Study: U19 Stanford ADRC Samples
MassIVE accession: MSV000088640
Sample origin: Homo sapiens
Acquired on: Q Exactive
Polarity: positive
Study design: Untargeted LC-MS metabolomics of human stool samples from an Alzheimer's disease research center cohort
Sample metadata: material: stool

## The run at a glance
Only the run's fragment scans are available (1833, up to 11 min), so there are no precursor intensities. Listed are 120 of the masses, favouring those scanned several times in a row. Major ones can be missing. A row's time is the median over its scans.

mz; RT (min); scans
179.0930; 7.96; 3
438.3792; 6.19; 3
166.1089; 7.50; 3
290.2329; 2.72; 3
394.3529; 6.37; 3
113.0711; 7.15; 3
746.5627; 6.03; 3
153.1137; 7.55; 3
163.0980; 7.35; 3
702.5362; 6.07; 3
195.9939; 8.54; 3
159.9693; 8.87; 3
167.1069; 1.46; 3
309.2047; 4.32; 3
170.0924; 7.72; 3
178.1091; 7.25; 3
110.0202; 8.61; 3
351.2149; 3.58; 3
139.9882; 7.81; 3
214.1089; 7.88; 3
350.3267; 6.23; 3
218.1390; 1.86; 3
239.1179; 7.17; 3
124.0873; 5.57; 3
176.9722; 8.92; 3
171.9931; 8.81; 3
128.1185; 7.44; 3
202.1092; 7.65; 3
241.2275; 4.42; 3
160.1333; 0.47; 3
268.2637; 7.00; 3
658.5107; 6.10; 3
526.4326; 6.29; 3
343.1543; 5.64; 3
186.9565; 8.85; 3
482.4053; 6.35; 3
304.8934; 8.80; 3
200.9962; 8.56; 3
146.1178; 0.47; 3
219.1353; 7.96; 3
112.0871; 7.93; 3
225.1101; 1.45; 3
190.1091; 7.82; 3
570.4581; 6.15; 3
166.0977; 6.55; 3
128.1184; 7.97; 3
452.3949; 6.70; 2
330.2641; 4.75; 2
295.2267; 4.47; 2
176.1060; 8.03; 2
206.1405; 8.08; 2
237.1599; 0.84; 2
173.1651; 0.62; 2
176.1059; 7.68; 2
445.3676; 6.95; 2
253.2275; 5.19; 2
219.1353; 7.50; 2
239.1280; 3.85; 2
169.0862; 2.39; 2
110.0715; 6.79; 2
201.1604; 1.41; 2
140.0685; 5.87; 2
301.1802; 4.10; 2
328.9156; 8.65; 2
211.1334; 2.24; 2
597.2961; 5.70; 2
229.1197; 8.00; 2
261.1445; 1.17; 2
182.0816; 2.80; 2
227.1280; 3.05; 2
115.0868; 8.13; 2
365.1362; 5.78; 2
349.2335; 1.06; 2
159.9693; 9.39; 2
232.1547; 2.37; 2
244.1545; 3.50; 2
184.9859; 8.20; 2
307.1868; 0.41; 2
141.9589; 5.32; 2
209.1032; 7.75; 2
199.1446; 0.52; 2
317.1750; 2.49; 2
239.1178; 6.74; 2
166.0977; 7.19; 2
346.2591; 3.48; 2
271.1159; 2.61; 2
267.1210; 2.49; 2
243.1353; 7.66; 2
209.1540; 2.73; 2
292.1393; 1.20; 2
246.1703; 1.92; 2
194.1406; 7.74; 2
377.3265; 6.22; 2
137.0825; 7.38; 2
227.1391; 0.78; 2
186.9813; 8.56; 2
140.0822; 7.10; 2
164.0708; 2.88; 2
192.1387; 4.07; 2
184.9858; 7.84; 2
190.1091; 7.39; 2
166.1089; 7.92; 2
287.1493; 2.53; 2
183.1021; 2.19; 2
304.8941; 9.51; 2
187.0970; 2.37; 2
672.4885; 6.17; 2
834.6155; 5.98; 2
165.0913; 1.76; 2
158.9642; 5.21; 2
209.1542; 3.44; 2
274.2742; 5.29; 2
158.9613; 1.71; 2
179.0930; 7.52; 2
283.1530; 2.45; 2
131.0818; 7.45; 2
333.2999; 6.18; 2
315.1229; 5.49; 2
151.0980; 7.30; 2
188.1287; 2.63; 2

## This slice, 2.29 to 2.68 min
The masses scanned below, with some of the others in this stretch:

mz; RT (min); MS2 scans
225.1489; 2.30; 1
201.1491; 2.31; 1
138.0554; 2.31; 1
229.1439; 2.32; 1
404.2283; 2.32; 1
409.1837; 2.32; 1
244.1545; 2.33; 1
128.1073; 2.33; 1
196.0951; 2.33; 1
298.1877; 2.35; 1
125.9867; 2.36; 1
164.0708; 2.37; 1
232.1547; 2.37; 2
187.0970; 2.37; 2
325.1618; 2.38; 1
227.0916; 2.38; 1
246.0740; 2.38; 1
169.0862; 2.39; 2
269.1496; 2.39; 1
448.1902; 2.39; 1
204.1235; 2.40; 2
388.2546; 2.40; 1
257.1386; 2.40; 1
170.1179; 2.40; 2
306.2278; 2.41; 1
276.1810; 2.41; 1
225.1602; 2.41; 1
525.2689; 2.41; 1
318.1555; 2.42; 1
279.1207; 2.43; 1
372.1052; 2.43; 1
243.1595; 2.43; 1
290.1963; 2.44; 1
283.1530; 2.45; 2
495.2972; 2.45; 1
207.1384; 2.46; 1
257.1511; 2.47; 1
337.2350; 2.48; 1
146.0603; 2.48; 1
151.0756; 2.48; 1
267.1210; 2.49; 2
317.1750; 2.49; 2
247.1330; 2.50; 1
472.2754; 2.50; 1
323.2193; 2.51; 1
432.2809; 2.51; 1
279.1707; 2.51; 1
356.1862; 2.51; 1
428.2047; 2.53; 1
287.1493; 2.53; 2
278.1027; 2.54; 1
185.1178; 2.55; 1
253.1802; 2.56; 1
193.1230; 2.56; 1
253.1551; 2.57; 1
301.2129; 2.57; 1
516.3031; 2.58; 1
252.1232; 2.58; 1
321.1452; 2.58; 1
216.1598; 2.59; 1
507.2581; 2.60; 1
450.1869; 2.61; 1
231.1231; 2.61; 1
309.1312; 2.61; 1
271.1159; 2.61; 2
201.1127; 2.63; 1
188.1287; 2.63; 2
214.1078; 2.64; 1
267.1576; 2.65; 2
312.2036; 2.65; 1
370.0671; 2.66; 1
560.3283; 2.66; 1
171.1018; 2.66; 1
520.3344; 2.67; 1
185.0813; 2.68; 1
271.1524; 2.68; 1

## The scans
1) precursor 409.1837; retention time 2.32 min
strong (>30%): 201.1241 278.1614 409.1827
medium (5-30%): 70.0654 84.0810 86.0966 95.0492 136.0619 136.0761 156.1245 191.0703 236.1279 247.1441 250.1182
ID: By mass alone: 156.1245 C6H14N5+, 136.0761 C8H10NO+, 86.0966 C5H12N+, 84.0810 C5H10N+, 70.0654 C4H8N+. Tentative formulas, best first: C17H25N6O6+ 0.17.

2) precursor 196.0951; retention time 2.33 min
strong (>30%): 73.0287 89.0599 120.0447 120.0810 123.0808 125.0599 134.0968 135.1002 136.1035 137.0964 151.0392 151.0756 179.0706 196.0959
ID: Best ion formula, uncertain: C8H15NNaO3+. This ion alone may not settle the call.

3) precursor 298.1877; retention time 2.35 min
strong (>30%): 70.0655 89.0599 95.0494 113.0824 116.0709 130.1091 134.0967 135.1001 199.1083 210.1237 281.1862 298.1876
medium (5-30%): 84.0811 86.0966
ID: By mass alone: 134.0967 C9H12N+, 113.0824 C4H9N4+, 95.0494 C6H7O+, 89.0599 C4H9O2+, 86.0966 C5H12N+, 84.0811 C5H10N+, 70.0655 C4H8N+. Tentative formulas, best first: C13H24N5O3+ 0.37.

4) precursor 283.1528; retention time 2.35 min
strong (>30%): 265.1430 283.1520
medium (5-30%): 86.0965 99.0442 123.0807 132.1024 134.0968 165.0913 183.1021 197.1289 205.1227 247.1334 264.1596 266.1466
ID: Precursor loses H2O to 265.1430. By mass alone: 134.0968 C9H12N+, 132.1024 C6H14NO2+, 123.0807 C8H11O+, 99.0442 C5H7O2+, 86.0965 C5H12N+.

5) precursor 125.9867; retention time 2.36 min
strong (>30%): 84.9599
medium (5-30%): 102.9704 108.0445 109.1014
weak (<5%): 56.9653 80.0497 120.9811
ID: Likely calcium adduct ion: CaC3H4NO2+.

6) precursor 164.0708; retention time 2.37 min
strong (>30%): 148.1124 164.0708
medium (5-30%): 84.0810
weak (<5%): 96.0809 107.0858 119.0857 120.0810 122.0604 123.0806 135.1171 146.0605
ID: Composition C9H10NO2+; not identified further. This scan alone may not settle the call.

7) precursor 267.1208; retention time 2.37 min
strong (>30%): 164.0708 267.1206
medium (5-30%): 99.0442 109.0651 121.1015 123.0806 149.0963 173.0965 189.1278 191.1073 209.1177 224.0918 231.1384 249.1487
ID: C12H20NaO5+; most likely C12H20O5 as [M+Na]+. No structure assigned. This scan alone may not settle the call.
Fragment ions: m/z 267.1206 precursor | m/z 209.1177 C12H17O3+ | m/z 191.1073 C12H15O2+ | m/z 173.0965 C12H13O+ | m/z 149.0963 C10H13O+ | m/z 123.0806 C8H11O+ | m/z 121.1015 C9H13+ | m/z 109.0651 C7H9O+ | m/z 99.0442 C5H7O2+

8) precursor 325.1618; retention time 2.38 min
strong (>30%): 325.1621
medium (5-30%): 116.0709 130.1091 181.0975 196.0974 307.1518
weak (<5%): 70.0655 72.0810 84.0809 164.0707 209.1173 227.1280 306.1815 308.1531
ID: Best ion formula, uncertain: C13H21N6O4+. This scan alone may not settle the call.
Fragment ions: m/z 325.1621 precursor | m/z 307.1518 C13H19N6O3+ | m/z 196.0974 C10H14NO3+ | m/z 181.0975 C9H13N2O2+ | m/z 164.0707 C9H10NO2+ | m/z 116.0709 C5H10NO2+ | m/z 84.0809 C5H10N+ | m/z 72.0810 C4H10N+ | m/z 70.0655 C4H8N+

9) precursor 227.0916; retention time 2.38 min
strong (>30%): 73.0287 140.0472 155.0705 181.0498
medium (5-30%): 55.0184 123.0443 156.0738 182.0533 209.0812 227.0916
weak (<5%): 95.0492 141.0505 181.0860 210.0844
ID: Likely COc1cc(C(=O)CCO)cc(OC)c1O (C11H14O5, [M+H]+). Class: Organooxygen compounds.
Candidates for C11H14O5 [M+H]+, with the chance of each: COc1cc(C(=O)CCO)cc(OC)c1O (0.73) | other (0.27)
Fragment ions: m/z 227.0916 precursor | m/z 209.0812 C11H13O4+ | m/z 181.0498 C9H9O4+ | m/z 155.0705 C8H11O3+ (piece *c1cc(OC)c(O)c(OC)c1) | m/z 140.0472 C7H8O3+• | m/z 123.0443 C7H7O2+ | m/z 95.0492 C6H7O+ | m/z 73.0287 C3H5O2+ | m/z 55.0184 C3H3O+

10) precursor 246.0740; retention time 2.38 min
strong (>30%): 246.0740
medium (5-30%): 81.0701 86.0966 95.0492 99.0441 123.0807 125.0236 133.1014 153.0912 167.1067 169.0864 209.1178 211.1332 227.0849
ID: C11H13NNaO4+; most likely C11H13NO4 as [M+Na]+. No structure assigned. This ion alone may not settle the call.
Fragment ions: m/z 246.0740 precursor | m/z 169.0864 C9H13O3+ | m/z 153.0912 C9H13O2+ | m/z 133.1014 C10H13+ | m/z 125.0236 C6H5O3+ | m/z 123.0807 C8H11O+ | m/z 99.0441 C5H7O2+ | m/z 95.0492 C6H7O+ | m/z 81.0701 C6H9+

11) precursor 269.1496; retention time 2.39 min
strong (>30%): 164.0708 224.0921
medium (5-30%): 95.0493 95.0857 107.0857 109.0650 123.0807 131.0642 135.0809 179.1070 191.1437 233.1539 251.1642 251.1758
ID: C13H21N2O4+; most likely C13H17NO4 as [M+NH4]+. No structure assigned. This scan alone may not settle the call.
Fragment ions: m/z 224.0921 C11H14NO4+ | m/z 179.1070 C11H15O2+ | m/z 164.0708 C9H10NO2+ | m/z 135.0809 C9H11O+ | m/z 123.0807 C8H11O+ | m/z 109.0650 C7H9O+ | m/z 107.0857 C8H11+ | m/z 95.0857 C7H11+ | m/z 95.0493 C6H7O+

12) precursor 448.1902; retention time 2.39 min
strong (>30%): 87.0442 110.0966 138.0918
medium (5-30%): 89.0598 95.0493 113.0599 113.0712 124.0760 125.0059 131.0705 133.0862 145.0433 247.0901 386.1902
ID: By mass alone: 138.0918 C8H12NO+, 133.0862 C6H13O3+, 131.0705 C6H11O3+, 124.0760 C7H10NO+, 113.0712 C5H9N2O+, 113.0599 C6H9O2+, 110.0966 C7H12N+, 95.0493 C6H7O+, 89.0598 C4H9O2+, 87.0442 C4H7O2+. Tentative formulas, best first: C22H30N3O5S+ 0.38.

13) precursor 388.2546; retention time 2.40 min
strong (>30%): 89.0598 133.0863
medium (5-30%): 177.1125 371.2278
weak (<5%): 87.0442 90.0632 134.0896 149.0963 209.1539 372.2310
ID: Likely Octaethylene glycol, OCCOCCOCCOCCOCCOCCOCCOCCO (C16H34O9, [M+NH4]+).
Candidates for C16H34O9 [M+NH4]+, with the chance of each: Octaethylene glycol, OCCOCCOCCOCCOCCOCCOCCOCCO (0.89) | other (0.11)
Fragment ions: m/z 371.2278 C16H35O9+ | m/z 177.1125 C8H17O4+ (piece *CCOCCOCCOCCO) | m/z 133.0863 C6H13O3+ (piece *CCOCCOCCO) | m/z 89.0598 C4H9O2+ (piece *CCOCCO)

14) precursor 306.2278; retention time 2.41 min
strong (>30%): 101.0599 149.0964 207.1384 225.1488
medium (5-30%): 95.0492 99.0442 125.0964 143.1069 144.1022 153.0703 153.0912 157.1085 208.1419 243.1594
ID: C15H32NO5+; most likely C15H28O5 as [M+NH4]+. No structure assigned.
Fragment ions: m/z 243.1594 C13H23O4+ | m/z 225.1488 C13H21O3+ | m/z 207.1384 C13H19O2+ | m/z 153.0912 C9H13O2+ | m/z 149.0964 C10H13O+ | m/z 143.1069 C8H15O2+ | m/z 125.0964 C8H13O+ | m/z 101.0599 C5H9O2+ | m/z 99.0442 C5H7O2+ | m/z 95.0492 C6H7O+

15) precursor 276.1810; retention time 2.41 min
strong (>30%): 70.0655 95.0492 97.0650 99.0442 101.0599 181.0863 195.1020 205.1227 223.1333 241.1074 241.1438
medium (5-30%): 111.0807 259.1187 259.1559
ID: Composition C13H26NO5+; not identified further.
Fragment ions: m/z 241.1438 C13H21O4+ | m/z 223.1333 C13H19O3+ | m/z 205.1227 C13H17O2+ | m/z 195.1020 C11H15O3+ | m/z 181.0863 C10H13O3+ | m/z 111.0807 C7H11O+ | m/z 101.0599 C5H9O2+ | m/z 99.0442 C5H7O2+ | m/z 97.0650 C6H9O+ | m/z 95.0492 C6H7O+

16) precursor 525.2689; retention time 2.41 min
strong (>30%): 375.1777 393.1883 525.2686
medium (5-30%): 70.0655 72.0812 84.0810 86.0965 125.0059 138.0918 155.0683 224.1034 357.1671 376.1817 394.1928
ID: By mass alone: 138.0918 C8H12NO+, 86.0965 C5H12N+, 84.0810 C5H10N+, 72.0812 C4H10N+, 70.0655 C4H8N+.

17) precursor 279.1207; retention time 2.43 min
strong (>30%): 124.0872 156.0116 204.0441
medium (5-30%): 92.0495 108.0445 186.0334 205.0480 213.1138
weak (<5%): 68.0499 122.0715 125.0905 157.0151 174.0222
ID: Best ion formula, uncertain: C13H20NaO5+. This ion alone may not settle the call. Some main peaks are unassigned, so the spectrum may be mixed.

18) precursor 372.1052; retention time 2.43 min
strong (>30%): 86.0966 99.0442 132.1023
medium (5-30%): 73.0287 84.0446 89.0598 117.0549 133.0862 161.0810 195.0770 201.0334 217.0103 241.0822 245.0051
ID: By mass alone: 133.0862 C6H13O3+, 132.1023 C6H14NO2+, 117.0549 C5H9O3+, 99.0442 C5H7O2+, 89.0598 C4H9O2+, 86.0966 C5H12N+, 84.0446 C4H6NO+, 73.0287 C3H5O2+. Tentative formulas, best first: C14H18N3O9+ 0.30; C15H22N3O4S2+ 0.08.

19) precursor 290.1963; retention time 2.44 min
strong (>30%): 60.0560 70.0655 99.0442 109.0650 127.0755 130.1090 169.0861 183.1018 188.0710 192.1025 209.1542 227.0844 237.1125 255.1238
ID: C14H28NO5+; most likely C14H27NO5 as [M+H]+. No structure assigned. This scan alone may not settle the call.
Fragment ions: m/z 209.1542 C13H21O2+ | m/z 192.1025 C11H14NO2+ | m/z 127.0755 C7H11O2+ | m/z 109.0650 C7H9O+ | m/z 99.0442 C5H7O2+ | m/z 70.0655 C4H8N+

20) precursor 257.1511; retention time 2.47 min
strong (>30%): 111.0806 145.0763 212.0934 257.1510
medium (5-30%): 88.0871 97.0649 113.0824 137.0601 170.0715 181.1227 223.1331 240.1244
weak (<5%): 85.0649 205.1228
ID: Precursor loses NH3 to 240.1244, C2H7N to 212.0934. By mass alone: 170.0715 C10H8N3+, 113.0824 C4H9N4+, 111.0806 C7H11O+, 97.0649 C6H9O+, 88.0871 C3H10N3+, 85.0649 C5H9O+.

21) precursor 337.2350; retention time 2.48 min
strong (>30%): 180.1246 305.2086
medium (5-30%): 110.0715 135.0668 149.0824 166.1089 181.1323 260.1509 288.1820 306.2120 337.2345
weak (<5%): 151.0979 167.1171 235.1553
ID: Precursor loses CH4O to 305.2086. By mass alone: 149.0824 C7H9N4+, 135.0668 C6H7N4+, 110.0715 C5H8N3+. Tentative formulas, best first: C16H29N6O2+ 0.08.

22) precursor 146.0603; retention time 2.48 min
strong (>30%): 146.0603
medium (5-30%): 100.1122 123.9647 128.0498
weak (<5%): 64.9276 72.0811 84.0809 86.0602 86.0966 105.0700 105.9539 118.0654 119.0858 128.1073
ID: Best ion formula, uncertain: C9H8NO+.

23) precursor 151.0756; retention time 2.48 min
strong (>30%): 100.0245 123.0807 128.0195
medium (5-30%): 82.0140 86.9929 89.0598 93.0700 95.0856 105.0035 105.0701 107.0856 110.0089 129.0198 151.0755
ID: Composition C9H11O2+; not identified further. Some main peaks are unassigned, so the spectrum may be mixed.

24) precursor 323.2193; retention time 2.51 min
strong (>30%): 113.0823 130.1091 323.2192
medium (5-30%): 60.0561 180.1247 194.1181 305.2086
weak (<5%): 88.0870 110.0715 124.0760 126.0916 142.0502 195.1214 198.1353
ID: Precursor loses H2O to 305.2086. Tentative formulas, best first: C15H27N6O2+ 0.74. The first would be C15H26N6O2 as [M+H]+. Assuming C15H27N6O2+: assigned product ions: 305.2086 C15H25N6O+, 198.1353 C8H16N5O+, 194.1181 C11H16NO2+, 180.1247 C8H14N5+, 126.0916 C7H12NO+, 124.0760 C7H10NO+, 113.0823 C4H9N4+, 110.0715 C5H8N3+, 88.0870 C3H10N3+.

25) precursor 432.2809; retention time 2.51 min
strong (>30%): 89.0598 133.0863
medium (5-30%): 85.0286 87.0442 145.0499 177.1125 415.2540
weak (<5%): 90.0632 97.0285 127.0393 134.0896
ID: Likely Nonaethylene glycol, OCCOCCOCCOCCOCCOCCOCCOCCOCCO (C18H38O10, [M+NH4]+). Class: Organooxygen compounds.
Candidates for C18H38O10 [M+NH4]+, with the chance of each: Nonaethylene glycol, OCCOCCOCCOCCOCCOCCOCCOCCOCCO (0.86) | other (0.14)
Fragment ions: m/z 415.2540 C18H39O10+ | m/z 177.1125 C8H17O4+ (piece *CCOCCOCCOCCO) | m/z 145.0499 C6H9O4+ | m/z 133.0863 C6H13O3+ (piece *CCOCCOCCO) | m/z 89.0598 C4H9O2+ (piece *CCOCCO) | m/z 87.0442 C4H7O2+ | m/z 85.0286 C4H5O2+

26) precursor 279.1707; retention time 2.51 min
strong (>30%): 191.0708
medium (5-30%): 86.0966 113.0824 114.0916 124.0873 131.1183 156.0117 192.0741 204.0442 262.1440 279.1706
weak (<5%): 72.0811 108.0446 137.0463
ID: C15H23N2O3+; most likely C15H22N2O3 as [M+H]+. No structure assigned.
Fragment ions: m/z 279.1706 precursor | m/z 262.1440 C15H20NO3+ | m/z 191.0708 C11H11O3+ | m/z 131.1183 C6H15N2O+ | m/z 114.0916 C6H12NO+ | m/z 108.0446 C6H6NO+ | m/z 86.0966 C5H12N+

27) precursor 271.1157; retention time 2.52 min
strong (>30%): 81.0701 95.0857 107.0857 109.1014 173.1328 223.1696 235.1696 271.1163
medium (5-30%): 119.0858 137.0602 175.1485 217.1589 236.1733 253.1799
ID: Best ion formula, uncertain: C11H20NaO6+. This ion alone may not settle the call. Some main peaks are unassigned, so the spectrum may be mixed.

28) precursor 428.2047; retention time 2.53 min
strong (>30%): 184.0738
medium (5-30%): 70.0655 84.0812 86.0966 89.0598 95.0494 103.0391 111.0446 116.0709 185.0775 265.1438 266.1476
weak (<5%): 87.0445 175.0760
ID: A weak lead: LPC 9:1;O2, C17H34NO9P, [M+H]+.
Fragment ions: m/z 265.1438 C15H21O4+ | m/z 184.0738 C5H15NO4P+ | m/z 175.0760 C11H11O2+ | m/z 116.0709 C5H10NO2+ | m/z 111.0446 C6H7O2+ | m/z 103.0391 C4H7O3+ | m/z 95.0494 C6H7O+ | m/z 89.0598 C4H9O2+ | m/z 87.0445 C4H7O2+ | m/z 86.0966 C5H12N+ | m/z 84.0812 C5H10N+ | m/z 70.0655 C4H8N+

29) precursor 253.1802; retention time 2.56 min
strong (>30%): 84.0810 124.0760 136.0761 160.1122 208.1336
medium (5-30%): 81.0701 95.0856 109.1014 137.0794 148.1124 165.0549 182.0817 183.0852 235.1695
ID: Precursor loses H2O to 235.1695. By mass alone: 109.1014 C8H13+, 95.0856 C7H11+, 81.0701 C6H9+.

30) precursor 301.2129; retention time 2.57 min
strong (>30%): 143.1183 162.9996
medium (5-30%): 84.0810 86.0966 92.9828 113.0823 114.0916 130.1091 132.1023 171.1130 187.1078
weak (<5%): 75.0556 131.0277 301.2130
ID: Composition C15H29N2O4+; not identified further. This scan alone may not settle the call.

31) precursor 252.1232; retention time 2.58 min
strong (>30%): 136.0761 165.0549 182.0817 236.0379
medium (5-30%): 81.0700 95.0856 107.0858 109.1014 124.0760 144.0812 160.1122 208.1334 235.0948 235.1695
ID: [M+H]+ of C13H17NO4; probably Tyr-C4:0, CCCC(=O)NC(Cc1ccc(O)cc1)C(=O)O or a near isomer.
Candidates for C13H17NO4 [M+H]+, with the chance of each: Tyr-C4:0, CCCC(=O)NC(Cc1ccc(O)cc1)C(=O)O (0.26) | other (0.74)
Fragment ions: m/z 208.1334 C12H18NO2+ | m/z 182.0817 C9H12NO3+ | m/z 165.0549 C9H9O3+ | m/z 160.1122 C11H14N+ | m/z 144.0812 C10H10N+ | m/z 136.0761 C8H10NO+ | m/z 124.0760 C7H10NO+ | m/z 109.1014 C8H13+ | m/z 107.0858 C8H11+ | m/z 95.0856 C7H11+ | m/z 81.0700 C6H9+

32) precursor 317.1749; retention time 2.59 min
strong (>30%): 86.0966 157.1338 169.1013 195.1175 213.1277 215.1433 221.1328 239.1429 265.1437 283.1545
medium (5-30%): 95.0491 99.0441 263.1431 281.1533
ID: Precursor loses 2 H2O to 281.1533, 3 H2O to 263.1431. By mass alone: 169.1013 C13H13+, 157.1338 C8H17N2O+, 86.0966 C5H12N+.

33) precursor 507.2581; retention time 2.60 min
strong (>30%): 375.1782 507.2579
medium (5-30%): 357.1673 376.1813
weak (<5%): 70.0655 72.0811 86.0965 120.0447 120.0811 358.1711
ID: Best ion formula, uncertain: C25H40NaO9+.
Fragment ions: m/z 507.2579 precursor | m/z 375.1782 C19H28NaO6+ | m/z 357.1673 C19H26NaO5+

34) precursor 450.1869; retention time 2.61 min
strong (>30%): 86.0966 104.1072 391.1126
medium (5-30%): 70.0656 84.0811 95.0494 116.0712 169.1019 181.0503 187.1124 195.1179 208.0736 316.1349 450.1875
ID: Elutes with scan 28, and the two masses fit one molecule, C17H34NO9P, as [M+H]+ there and [M+Na]+ here. A weak lead: LPC 9:1;O2, C17H34NO9P, [M+Na]+.
Fragment ions: m/z 450.1875 precursor | m/z 391.1126 C14H25NaO9P+ | m/z 195.1179 C15H15+ | m/z 187.1124 C13H15O+ | m/z 181.0503 C9H9O4+ | m/z 169.1019 C13H13+ | m/z 116.0712 C5H10NO2+ | m/z 104.1072 C5H14NO+ | m/z 95.0494 C6H7O+ | m/z 86.0966 C5H12N+ | m/z 84.0811 C5H10N+ | m/z 70.0656 C4H8N+

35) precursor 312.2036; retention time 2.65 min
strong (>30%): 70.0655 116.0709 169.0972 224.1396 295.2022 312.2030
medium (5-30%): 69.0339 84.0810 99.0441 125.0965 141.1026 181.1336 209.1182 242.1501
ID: By mass alone: 141.1026 C7H13N2O+, 125.0965 C8H13O+, 84.0810 C5H10N+, 70.0655 C4H8N+, 69.0339 C4H5O+. Tentative formulas, best first: C14H26N5O3+ 0.35.

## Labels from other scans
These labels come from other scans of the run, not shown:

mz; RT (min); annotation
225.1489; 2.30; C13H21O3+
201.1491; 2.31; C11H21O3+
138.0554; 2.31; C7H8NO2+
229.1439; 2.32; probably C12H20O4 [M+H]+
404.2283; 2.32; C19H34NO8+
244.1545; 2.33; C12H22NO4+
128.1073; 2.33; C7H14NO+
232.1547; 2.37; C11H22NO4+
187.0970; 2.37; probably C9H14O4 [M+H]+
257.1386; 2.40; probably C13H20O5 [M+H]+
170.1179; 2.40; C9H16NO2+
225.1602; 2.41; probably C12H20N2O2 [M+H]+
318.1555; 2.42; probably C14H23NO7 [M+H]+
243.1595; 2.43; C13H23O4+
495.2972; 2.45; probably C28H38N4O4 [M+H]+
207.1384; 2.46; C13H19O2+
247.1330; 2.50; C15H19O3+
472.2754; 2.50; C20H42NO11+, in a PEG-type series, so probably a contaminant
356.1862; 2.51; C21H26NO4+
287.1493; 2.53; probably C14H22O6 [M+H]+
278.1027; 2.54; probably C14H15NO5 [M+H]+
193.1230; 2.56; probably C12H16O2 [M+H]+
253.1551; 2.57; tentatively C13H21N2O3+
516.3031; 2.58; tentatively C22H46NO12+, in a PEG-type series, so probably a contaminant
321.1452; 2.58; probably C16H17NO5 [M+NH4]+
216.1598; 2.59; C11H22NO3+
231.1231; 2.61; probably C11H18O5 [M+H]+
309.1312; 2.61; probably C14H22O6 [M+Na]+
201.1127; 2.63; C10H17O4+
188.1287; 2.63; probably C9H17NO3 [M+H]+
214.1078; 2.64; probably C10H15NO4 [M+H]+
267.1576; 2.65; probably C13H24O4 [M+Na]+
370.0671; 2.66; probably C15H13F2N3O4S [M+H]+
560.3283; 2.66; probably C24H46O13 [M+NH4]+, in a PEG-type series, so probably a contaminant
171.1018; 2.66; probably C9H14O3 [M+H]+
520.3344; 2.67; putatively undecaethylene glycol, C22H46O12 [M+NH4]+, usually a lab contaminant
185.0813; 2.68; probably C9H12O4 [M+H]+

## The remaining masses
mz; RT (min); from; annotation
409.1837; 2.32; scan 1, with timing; probably [M+K]+ of the molecule that gives 388.2546 (likely Octaethylene glycol), usually a lab contaminant
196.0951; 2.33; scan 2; tentatively C8H15NNaO3+
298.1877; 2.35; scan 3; unlabelled
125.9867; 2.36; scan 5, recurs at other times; probably a calcium adduct ion (perhaps background, or a peak's tail)
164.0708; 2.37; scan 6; probably C9H10NO2+
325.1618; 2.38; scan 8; tentatively C13H21N6O4+
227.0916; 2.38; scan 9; likely COc1cc(C(=O)CCO)cc(OC)c1O, C11H14O5 [M+H]+
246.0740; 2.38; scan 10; probably C11H13NO4 [M+Na]+
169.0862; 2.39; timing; probably [M+H-H2O]+ of the molecule that gives 187.0970 (C9H14O4)
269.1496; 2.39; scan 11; probably C13H17NO4 [M+NH4]+
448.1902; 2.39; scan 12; unlabelled
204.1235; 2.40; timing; probably [M+NH4]+ of the molecule that gives 187.0970 (C9H14O4)
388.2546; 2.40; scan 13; likely Octaethylene glycol, C16H34O9 [M+NH4]+, usually a lab contaminant
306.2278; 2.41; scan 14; probably C15H28O5 [M+NH4]+
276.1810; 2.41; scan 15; C13H26NO5+
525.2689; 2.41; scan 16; unlabelled
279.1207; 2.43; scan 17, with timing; probably [M+Na]+ of the molecule that gives 257.1386 (C13H20O5)
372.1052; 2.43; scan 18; unlabelled
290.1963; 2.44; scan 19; probably C14H27NO5 [M+H]+
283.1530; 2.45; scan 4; unlabelled
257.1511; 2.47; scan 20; unlabelled
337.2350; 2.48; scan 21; unlabelled
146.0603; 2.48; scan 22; tentatively C9H8NO+
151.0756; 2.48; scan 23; probably C9H11O2+ (the spectrum may be mixed)
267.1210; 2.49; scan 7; probably C12H20O5 [M+Na]+
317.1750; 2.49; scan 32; unlabelled
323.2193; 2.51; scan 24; unlabelled
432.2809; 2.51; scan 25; likely Nonaethylene glycol, C18H38O10 [M+NH4]+, usually a lab contaminant
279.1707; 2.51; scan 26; probably C15H22N2O3 [M+H]+
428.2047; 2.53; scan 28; tentatively LPC 9:1;O2, C17H34NO9P [M+H]+
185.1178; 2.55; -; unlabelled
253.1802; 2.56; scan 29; unlabelled
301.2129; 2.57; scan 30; probably C15H29N2O4+
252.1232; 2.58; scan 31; likely Tyr-C4:0 or an isomer, C13H17NO4 [M+H]+
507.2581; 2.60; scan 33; tentatively C25H40NaO9+
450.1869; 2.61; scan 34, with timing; probably [M+Na]+ of the molecule that gives 428.2047 (tentatively LPC 9:1;O2)
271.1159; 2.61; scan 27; tentatively C11H20NaO6+ (the spectrum may be mixed)
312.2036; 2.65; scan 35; unlabelled
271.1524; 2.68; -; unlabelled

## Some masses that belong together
- At 2.37 min, 3 masses probably come from one molecule, C9H14O4: 187.0970 [M+H]+, 204.1235 [M+NH4]+ and 169.0862 [M+H-H2O]+.
- At 2.40 min, 2 masses probably come from one molecule, likely Octaethylene glycol (C16H34O9), usually a lab contaminant: 388.2546 [M+NH4]+ and 409.1837 [M+K]+.
- At 2.40 min, 2 masses probably come from one molecule, C13H20O5: 257.1386 [M+H]+ and 279.1207 [M+Na]+.
- At 2.53 min, 2 masses probably come from one molecule, tentatively LPC 9:1;O2 (C17H34NO9P): 428.2047 [M+H]+ and 450.1869 [M+Na]+.